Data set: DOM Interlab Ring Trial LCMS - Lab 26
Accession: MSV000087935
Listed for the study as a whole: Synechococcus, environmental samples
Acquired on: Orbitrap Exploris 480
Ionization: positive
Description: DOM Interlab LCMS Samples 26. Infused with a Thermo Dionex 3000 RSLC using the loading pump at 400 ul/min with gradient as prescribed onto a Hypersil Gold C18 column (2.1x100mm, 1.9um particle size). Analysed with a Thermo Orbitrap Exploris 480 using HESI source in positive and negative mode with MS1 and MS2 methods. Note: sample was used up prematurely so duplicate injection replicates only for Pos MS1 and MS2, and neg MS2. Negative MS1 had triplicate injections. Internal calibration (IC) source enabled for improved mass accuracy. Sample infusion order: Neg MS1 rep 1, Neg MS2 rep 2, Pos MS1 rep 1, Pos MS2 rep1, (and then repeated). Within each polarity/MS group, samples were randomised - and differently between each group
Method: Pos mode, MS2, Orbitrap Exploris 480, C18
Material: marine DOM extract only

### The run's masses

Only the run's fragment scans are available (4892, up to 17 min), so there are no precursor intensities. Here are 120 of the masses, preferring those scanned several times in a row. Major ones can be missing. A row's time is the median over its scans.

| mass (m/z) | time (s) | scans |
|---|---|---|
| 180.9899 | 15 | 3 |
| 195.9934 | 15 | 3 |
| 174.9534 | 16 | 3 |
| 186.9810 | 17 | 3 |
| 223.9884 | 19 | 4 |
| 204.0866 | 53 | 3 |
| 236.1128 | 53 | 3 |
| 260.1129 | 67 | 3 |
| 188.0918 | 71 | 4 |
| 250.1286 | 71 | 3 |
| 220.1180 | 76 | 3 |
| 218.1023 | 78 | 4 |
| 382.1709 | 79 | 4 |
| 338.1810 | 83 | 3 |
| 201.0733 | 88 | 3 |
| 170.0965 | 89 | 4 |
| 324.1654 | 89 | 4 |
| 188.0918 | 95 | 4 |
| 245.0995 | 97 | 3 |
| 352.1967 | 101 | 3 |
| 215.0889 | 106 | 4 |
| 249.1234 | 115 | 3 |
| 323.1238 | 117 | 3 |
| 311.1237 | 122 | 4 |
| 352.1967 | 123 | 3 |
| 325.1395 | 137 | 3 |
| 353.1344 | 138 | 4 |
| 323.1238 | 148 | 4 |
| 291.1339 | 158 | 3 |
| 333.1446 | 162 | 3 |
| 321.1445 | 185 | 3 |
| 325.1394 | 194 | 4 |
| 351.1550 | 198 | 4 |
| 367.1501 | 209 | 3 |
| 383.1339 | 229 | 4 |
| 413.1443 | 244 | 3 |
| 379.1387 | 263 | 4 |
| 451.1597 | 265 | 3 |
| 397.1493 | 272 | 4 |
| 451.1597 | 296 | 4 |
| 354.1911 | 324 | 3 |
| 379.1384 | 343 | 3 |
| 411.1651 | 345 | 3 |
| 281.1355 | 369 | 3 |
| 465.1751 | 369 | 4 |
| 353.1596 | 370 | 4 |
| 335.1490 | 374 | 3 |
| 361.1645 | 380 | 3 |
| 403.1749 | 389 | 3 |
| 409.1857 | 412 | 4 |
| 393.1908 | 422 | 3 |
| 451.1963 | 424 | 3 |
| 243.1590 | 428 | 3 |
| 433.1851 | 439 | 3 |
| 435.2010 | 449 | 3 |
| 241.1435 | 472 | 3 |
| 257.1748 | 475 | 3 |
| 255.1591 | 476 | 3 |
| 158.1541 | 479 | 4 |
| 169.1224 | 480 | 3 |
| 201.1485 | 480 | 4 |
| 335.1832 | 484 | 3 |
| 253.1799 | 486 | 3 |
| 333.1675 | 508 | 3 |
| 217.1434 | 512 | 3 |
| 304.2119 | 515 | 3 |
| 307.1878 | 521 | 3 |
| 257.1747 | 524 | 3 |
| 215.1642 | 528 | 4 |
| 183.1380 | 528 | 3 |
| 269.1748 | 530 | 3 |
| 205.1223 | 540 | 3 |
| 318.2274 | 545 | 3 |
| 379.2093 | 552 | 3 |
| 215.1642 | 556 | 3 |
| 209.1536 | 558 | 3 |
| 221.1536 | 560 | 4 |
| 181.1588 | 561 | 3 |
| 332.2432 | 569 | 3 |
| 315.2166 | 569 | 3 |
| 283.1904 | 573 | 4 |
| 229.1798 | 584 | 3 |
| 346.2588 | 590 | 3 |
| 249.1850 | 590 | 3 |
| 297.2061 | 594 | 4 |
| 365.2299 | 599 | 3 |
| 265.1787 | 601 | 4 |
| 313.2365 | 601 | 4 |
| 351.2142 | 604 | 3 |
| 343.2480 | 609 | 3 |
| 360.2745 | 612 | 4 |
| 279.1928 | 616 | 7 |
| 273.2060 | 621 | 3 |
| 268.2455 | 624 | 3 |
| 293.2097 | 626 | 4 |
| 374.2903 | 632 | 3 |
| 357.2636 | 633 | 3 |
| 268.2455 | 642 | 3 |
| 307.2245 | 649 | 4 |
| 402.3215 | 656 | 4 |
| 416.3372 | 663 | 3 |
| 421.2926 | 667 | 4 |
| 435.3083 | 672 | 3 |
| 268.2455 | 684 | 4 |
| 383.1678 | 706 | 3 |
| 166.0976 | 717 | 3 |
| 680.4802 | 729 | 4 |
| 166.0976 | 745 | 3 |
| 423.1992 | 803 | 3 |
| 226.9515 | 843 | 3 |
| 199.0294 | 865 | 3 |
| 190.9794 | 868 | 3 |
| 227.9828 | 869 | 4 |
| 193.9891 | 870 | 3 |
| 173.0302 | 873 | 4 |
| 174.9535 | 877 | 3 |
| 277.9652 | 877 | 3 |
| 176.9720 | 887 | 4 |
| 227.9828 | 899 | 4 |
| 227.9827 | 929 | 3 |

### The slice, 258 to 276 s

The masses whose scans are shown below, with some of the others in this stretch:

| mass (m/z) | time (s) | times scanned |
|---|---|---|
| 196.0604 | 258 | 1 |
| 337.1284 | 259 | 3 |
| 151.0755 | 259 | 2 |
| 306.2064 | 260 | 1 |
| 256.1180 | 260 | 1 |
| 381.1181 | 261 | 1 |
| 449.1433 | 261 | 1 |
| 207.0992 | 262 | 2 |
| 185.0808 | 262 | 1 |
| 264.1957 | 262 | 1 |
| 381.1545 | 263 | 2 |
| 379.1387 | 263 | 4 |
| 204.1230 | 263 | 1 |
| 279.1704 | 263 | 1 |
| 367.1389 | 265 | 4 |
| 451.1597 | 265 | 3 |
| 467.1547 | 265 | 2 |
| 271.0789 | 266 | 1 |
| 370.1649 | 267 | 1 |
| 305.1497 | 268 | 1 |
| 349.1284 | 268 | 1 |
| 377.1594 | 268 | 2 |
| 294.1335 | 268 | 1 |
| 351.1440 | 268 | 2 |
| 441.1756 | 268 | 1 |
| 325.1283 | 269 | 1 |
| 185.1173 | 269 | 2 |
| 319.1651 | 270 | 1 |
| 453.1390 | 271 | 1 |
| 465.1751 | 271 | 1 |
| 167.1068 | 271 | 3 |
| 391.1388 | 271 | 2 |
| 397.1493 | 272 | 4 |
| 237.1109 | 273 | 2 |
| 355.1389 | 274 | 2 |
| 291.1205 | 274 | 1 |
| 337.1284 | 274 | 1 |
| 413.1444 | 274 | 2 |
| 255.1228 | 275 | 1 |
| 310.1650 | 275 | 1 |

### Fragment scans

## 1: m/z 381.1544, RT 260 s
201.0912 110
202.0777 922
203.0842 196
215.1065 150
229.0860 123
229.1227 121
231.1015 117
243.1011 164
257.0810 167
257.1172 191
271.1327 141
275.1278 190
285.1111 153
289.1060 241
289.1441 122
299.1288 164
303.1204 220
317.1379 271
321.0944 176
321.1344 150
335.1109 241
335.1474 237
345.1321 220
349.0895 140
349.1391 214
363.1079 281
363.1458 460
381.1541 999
Ion C19H25O8+, likely [M+H]+ of C19H24O8; structure open.

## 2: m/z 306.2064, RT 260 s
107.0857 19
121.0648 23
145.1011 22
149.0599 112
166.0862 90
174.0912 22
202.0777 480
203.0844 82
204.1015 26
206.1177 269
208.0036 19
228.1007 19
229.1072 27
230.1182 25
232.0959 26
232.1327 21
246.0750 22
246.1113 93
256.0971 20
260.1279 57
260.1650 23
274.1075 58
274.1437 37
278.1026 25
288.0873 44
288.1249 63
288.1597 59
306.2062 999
Ion formula probably C18H28NO3+.

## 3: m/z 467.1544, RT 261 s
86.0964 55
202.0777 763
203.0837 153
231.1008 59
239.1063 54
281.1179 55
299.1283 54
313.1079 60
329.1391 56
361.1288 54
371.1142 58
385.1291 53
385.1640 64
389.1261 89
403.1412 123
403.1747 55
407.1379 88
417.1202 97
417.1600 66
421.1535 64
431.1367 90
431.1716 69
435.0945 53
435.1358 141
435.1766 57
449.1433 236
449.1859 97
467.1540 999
Precursor loses H2O to 449.1433. Small ions: 86.0964 C5H12N+.

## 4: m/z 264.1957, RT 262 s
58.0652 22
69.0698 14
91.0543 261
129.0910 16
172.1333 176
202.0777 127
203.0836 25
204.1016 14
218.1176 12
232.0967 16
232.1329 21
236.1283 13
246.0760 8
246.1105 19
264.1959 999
Ion C16H26NO2+, likely [M]+ of C16H26NO2; structure open.
Fragment ions:
58.0652 C3H8N+
69.0698 C5H9+
91.0543 C7H7+
129.0910 C7H13O2+
172.1333 C9H18NO2+
264.1959 precursor
Candidates for C16H26NO2 [M]+, with the chance of each:
COC(=O)CCCCC[N+](C)(C)Cc1ccccc1 (in silico): 7%
C[N+](C)(CCCCCCC(=O)O)Cc1ccccc1 (in silico): 4%
none of these: 89%

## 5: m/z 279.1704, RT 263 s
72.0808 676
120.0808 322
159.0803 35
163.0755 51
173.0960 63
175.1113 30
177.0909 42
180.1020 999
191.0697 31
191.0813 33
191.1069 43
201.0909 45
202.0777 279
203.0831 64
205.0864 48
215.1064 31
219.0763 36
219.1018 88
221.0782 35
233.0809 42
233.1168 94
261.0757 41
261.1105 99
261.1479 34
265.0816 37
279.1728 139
Ion C15H23N2O3+, likely [M+H]+ of C15H22N2O3; structure open. Class: Carboxylic acids and derivatives.
Fragment ions:
72.0808 C4H10N+
120.0808 C8H10N+
163.0755 C10H11O2+
173.0960 C12H13O+
177.0909 C11H13O2+
180.1020 C10H14NO2+
191.1069 C12H15O2+
201.0909 C13H13O2+
205.0864 C12H13O3+
219.1018 C13H15O3+
233.1168 C14H17O3+
279.1728 precursor
Candidates for C15H22N2O3 [M+H]+, with the chance of each:
COC(=O)C(Cc1ccccc1)NC(=O)C(N)C(C)C: 32%
none of these: 68%

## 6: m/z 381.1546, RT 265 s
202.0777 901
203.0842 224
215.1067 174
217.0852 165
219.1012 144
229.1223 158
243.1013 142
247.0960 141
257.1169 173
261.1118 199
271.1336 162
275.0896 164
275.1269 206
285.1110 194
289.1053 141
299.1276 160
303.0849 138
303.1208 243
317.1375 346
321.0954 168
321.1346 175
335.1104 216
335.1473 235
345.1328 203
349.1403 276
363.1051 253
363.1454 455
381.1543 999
Ion C19H25O8+, likely [M+H]+ of C19H24O8; structure open.
Fragment ions:
215.1067 C14H15O2+
217.0852 C13H13O3+
219.1012 C13H15O3+
229.1223 C15H17O2+
243.1013 C15H15O3+
247.0960 C14H15O4+
257.1169 C16H17O3+
261.1118 C15H17O4+
271.1336 C17H19O3+
275.1269 C16H19O4+
299.1276 C18H19O4+
317.1375 C18H21O5+
345.1328 C19H21O6+
381.1543 precursor

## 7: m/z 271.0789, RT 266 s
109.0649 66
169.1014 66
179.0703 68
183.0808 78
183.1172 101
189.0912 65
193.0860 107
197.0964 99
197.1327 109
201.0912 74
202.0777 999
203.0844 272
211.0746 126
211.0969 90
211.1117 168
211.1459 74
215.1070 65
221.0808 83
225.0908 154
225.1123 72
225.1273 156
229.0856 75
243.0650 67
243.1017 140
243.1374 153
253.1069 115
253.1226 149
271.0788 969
Reads as calcium adduct ion (CaC10H19N2O2S+).

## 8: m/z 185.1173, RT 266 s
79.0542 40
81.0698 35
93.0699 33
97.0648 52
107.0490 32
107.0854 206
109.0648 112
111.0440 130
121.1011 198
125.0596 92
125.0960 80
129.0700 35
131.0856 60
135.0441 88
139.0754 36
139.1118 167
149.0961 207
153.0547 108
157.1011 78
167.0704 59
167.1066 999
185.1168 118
Ion C10H17O3+, likely [M+H]+ of C10H16O3; structure open.
Fragment ions:
97.0648 C6H9O+
107.0854 C8H11+
109.0648 C7H9O+
111.0440 C6H7O2+
121.1011 C9H13+
125.0596 C7H9O2+
125.0960 C8H13O+
131.0856 C10H11+
139.1118 C9H15O+
149.0961 C10H13O+
167.1066 C10H15O2+
185.1168 precursor

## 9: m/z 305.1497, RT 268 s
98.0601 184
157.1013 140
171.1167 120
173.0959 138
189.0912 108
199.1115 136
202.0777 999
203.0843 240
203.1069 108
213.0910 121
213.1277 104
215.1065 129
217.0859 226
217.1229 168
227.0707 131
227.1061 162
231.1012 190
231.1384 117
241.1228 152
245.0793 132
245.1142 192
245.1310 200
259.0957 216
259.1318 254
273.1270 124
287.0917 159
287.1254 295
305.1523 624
Small ions: 171.1167 C13H15+, 157.1013 C12H13+, 98.0601 C5H8NO+. Tentative formulas, best first: C16H21N2O4+ 0.17.

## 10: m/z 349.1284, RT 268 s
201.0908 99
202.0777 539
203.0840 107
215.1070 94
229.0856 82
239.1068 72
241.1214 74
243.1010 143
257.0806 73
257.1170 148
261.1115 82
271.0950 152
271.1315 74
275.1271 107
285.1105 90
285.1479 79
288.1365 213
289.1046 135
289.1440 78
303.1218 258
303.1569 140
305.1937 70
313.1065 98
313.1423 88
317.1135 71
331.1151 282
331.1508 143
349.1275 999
Ion C18H21O7+, likely [M+H]+ of C18H20O7; structure open.
Fragment ions:
201.0908 C13H13O2+
215.1070 C14H15O2+
229.0856 C14H13O3+
239.1068 C16H15O2+
241.1214 C16H17O2+
243.1010 C15H15O3+
257.0806 C15H13O4+
257.1170 C16H17O3+
261.1115 C15H17O4+
275.1271 C16H19O4+
288.1365 C17H20O4+•
303.1218 C17H19O5+
313.1065 C18H17O5+
349.1275 precursor

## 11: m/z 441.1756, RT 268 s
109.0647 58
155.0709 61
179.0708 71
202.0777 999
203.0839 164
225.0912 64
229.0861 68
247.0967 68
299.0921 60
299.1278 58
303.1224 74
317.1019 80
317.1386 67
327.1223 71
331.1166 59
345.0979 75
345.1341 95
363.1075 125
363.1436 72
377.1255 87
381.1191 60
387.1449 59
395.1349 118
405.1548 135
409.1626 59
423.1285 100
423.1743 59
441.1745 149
Ion formula probably C21H29O10+.
Fragment ions:
109.0647 C7H9O+
155.0709 C8H11O3+
179.0708 C10H11O3+
225.0912 C15H13O2+
229.0861 C14H13O3+
247.0967 C14H15O4+
299.1278 C18H19O4+
303.1224 C17H19O5+
317.1386 C18H21O5+
327.1223 C19H19O5+
345.0979 C18H17O7+
345.1341 C19H21O6+
363.1075 C18H19O8+
363.1436 C19H23O7+
381.1191 C18H21O9+
387.1449 C21H23O7+
405.1548 C21H25O8+
441.1745 precursor

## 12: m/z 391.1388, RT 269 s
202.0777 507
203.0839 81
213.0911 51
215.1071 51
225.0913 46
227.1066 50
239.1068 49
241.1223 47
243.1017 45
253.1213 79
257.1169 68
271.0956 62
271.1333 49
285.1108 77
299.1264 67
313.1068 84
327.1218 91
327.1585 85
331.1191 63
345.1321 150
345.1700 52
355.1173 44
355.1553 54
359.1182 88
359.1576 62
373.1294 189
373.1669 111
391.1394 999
The ion is C20H23O8+.

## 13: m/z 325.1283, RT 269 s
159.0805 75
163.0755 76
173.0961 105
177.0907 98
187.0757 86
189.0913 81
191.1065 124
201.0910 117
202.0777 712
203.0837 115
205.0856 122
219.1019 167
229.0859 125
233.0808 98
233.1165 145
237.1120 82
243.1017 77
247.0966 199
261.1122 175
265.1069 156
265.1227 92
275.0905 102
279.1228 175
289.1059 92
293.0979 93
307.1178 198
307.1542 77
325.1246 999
Precursor loses H2O to 307.1178, CH2O2 to 279.1228, C2H4O2 to 265.1069, CH2O2 + H2O to 261.1122. Tentative formulas, best first: C16H21O7+ 0.91. Top candidate: [M+H]+ of C16H20O7. If C16H21O7+: peaks explained: 307.1178 C16H19O6+, 279.1228 C15H19O5+, 275.0905 C15H15O5+, 265.1069 C14H17O5+, 261.1122 C15H17O4+, 247.0966 C14H15O4+, 243.1017 C15H15O3+, 237.1120 C13H17O4+, 233.1165 C14H17O3+, 233.0808 C13H13O4+, 229.0859 C14H13O3+, 219.1019 C13H15O3+, 205.0856 C12H13O3+, 201.0910 C13H13O2+, 191.1065 C12H15O2+, 189.0913 C12H13O2+, 187.0757 C12H11O2+, 177.0907 C11H13O2+, 173.0961 C12H13O+, 163.0755 C10H11O2+, 159.0805 C11H11O+.

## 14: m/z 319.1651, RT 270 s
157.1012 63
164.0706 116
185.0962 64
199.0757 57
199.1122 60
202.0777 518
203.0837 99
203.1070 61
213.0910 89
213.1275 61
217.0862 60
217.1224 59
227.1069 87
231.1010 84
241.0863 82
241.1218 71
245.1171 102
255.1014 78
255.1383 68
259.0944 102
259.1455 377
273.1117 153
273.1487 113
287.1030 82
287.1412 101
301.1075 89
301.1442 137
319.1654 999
Small ions: 157.1012 C12H13+.

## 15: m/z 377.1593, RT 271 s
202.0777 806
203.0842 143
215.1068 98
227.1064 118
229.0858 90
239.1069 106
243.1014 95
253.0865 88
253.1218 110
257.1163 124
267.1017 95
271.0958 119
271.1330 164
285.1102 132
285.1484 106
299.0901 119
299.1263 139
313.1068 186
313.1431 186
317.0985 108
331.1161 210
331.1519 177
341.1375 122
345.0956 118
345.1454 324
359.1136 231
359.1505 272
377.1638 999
Precursor loses 2 H2O to 341.1375, CH2O2 + H2O to 313.1431, C6H10O5 to 215.1068.

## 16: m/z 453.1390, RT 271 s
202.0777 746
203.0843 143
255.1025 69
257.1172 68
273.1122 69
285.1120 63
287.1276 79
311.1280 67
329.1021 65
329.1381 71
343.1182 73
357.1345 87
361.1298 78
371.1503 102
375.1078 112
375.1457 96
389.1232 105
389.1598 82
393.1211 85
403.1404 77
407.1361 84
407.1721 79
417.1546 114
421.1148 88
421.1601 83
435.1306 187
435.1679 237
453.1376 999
Ion formula probably C21H25O11+.

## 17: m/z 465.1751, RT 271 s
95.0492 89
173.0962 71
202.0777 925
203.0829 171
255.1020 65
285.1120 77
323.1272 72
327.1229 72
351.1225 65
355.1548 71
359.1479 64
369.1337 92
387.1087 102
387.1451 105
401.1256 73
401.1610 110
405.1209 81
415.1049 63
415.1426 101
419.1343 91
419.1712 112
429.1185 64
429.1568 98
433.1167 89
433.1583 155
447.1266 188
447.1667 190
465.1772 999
Ion formula probably C23H29O10+.

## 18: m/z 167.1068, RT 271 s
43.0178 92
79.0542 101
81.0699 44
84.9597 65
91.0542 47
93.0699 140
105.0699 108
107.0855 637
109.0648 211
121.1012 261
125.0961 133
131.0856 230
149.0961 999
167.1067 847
The ion is C10H15O2+.
Fragment ions:
43.0178 C2H3O+
79.0542 C6H7+
81.0699 C6H9+
91.0542 C7H7+
93.0699 C7H9+
105.0699 C8H9+
107.0855 C8H11+
109.0648 C7H9O+
121.1012 C9H13+
125.0961 C8H13O+
131.0856 C10H11+
149.0961 C10H13O+
167.1067 precursor

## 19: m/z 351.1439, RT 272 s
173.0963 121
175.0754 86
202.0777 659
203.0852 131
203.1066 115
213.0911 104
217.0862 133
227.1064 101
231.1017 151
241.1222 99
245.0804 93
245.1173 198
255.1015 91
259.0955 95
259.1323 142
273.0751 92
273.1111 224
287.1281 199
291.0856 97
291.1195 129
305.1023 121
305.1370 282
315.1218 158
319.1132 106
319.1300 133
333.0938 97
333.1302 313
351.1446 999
Ion C18H23O7+, likely [M+H]+ of C18H22O7; structure open.
Fragment ions:
173.0963 C12H13O+
175.0754 C11H11O2+
203.1066 C13H15O2+
213.0911 C14H13O2+
217.0862 C13H13O3+
227.1064 C15H15O2+
231.1017 C14H15O3+
241.1222 C16H17O2+
245.0804 C14H13O4+
245.1173 C15H17O3+
255.1015 C16H15O3+
259.1323 C16H19O3+
273.0751 C15H13O5+
287.1281 C17H19O4+
291.0856 C15H15O6+
305.1023 C16H17O6+
315.1218 C18H19O5+
351.1446 precursor

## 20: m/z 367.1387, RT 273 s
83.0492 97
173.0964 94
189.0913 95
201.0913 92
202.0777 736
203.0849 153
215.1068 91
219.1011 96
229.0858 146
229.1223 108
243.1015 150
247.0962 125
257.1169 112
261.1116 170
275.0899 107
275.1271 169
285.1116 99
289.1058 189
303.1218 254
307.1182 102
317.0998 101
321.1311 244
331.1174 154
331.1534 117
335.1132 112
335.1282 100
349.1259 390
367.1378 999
Ion C18H23O8+, likely [M+H]+ of C18H22O8; structure open.
Fragment ions:
83.0492 C5H7O+
173.0964 C12H13O+
189.0913 C12H13O2+
201.0913 C13H13O2+
215.1068 C14H15O2+
219.1011 C13H15O3+
229.0858 C14H13O3+
229.1223 C15H17O2+
243.1015 C15H15O3+
247.0962 C14H15O4+
257.1169 C16H17O3+
261.1116 C15H17O4+
275.1271 C16H19O4+
285.1116 C17H17O4+
303.1218 C17H19O5+
307.1182 C16H19O6+
331.1174 C18H19O6+
335.1132 C17H19O7+
367.1378 precursor

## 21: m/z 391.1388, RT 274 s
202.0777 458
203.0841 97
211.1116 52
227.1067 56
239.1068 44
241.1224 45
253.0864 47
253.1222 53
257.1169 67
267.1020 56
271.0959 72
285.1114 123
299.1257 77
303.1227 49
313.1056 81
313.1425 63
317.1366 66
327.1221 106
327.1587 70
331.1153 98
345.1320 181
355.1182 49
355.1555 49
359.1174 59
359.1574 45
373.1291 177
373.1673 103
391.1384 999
The ion is C20H23O8+.
Fragment ions:
211.1116 C15H15O+
227.1067 C15H15O2+
239.1068 C16H15O2+
241.1224 C16H17O2+
253.0864 C16H13O3+
253.1222 C17H17O2+
257.1169 C16H17O3+
267.1020 C17H15O3+
271.0959 C16H15O4+
285.1114 C17H17O4+
303.1227 C17H19O5+
313.1425 C19H21O4+
327.1221 C19H19O5+
355.1182 C20H19O6+
373.1291 C20H21O7+
391.1384 precursor

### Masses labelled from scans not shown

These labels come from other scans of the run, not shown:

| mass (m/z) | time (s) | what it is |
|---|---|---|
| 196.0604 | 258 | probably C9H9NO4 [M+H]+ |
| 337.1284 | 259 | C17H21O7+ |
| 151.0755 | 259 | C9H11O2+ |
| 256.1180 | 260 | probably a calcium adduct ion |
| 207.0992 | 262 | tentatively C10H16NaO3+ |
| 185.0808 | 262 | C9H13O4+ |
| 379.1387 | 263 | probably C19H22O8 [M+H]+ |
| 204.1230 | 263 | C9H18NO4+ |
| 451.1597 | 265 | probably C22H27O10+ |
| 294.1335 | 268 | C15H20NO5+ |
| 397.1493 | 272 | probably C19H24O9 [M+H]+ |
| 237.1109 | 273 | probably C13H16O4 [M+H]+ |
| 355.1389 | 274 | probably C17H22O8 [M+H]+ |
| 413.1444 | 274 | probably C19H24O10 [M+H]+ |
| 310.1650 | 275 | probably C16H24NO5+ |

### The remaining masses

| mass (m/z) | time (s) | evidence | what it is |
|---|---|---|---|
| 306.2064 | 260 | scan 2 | tentatively C18H28NO3+ |
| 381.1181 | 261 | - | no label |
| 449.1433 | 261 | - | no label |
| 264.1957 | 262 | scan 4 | probably C16H26NO2 [M]+ |
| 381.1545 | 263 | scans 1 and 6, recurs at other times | probably C19H24O8 [M+H]+ (perhaps background, or a peak's tail) |
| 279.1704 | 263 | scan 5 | probably C15H22N2O3 [M+H]+ |
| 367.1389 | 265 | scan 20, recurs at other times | probably C18H22O8 [M+H]+ (perhaps background, or a peak's tail) |
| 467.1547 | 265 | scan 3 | no label |
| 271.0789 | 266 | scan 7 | probably a calcium adduct ion |
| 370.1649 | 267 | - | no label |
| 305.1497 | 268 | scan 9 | no label |
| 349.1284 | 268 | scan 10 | probably C18H20O7 [M+H]+ |
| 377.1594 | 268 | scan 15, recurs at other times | no label (perhaps background, or a peak's tail) |
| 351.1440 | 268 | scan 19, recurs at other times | probably C18H22O7 [M+H]+ (perhaps background, or a peak's tail) |
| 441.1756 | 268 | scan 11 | tentatively C21H29O10+ |
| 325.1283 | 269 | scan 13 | no label |
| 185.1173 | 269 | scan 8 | probably C10H16O3 [M+H]+ |
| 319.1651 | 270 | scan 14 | no label |
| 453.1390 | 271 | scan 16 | tentatively C21H25O11+ |
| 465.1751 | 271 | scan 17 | tentatively C23H29O10+ |
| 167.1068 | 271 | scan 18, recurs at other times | C10H15O2+ (perhaps background, or a peak's tail) |
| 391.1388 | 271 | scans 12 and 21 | probably C20H23O8+ |
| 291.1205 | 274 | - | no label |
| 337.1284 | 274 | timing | probably [M+H-H2O]+ of the molecule that gives 355.1389 (C17H22O8) |
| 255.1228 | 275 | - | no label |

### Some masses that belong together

- At 274 s, 2 masses probably come from one molecule, C17H22O8: 355.1389 [M+H]+ and 337.1284 [M+H-H2O]+.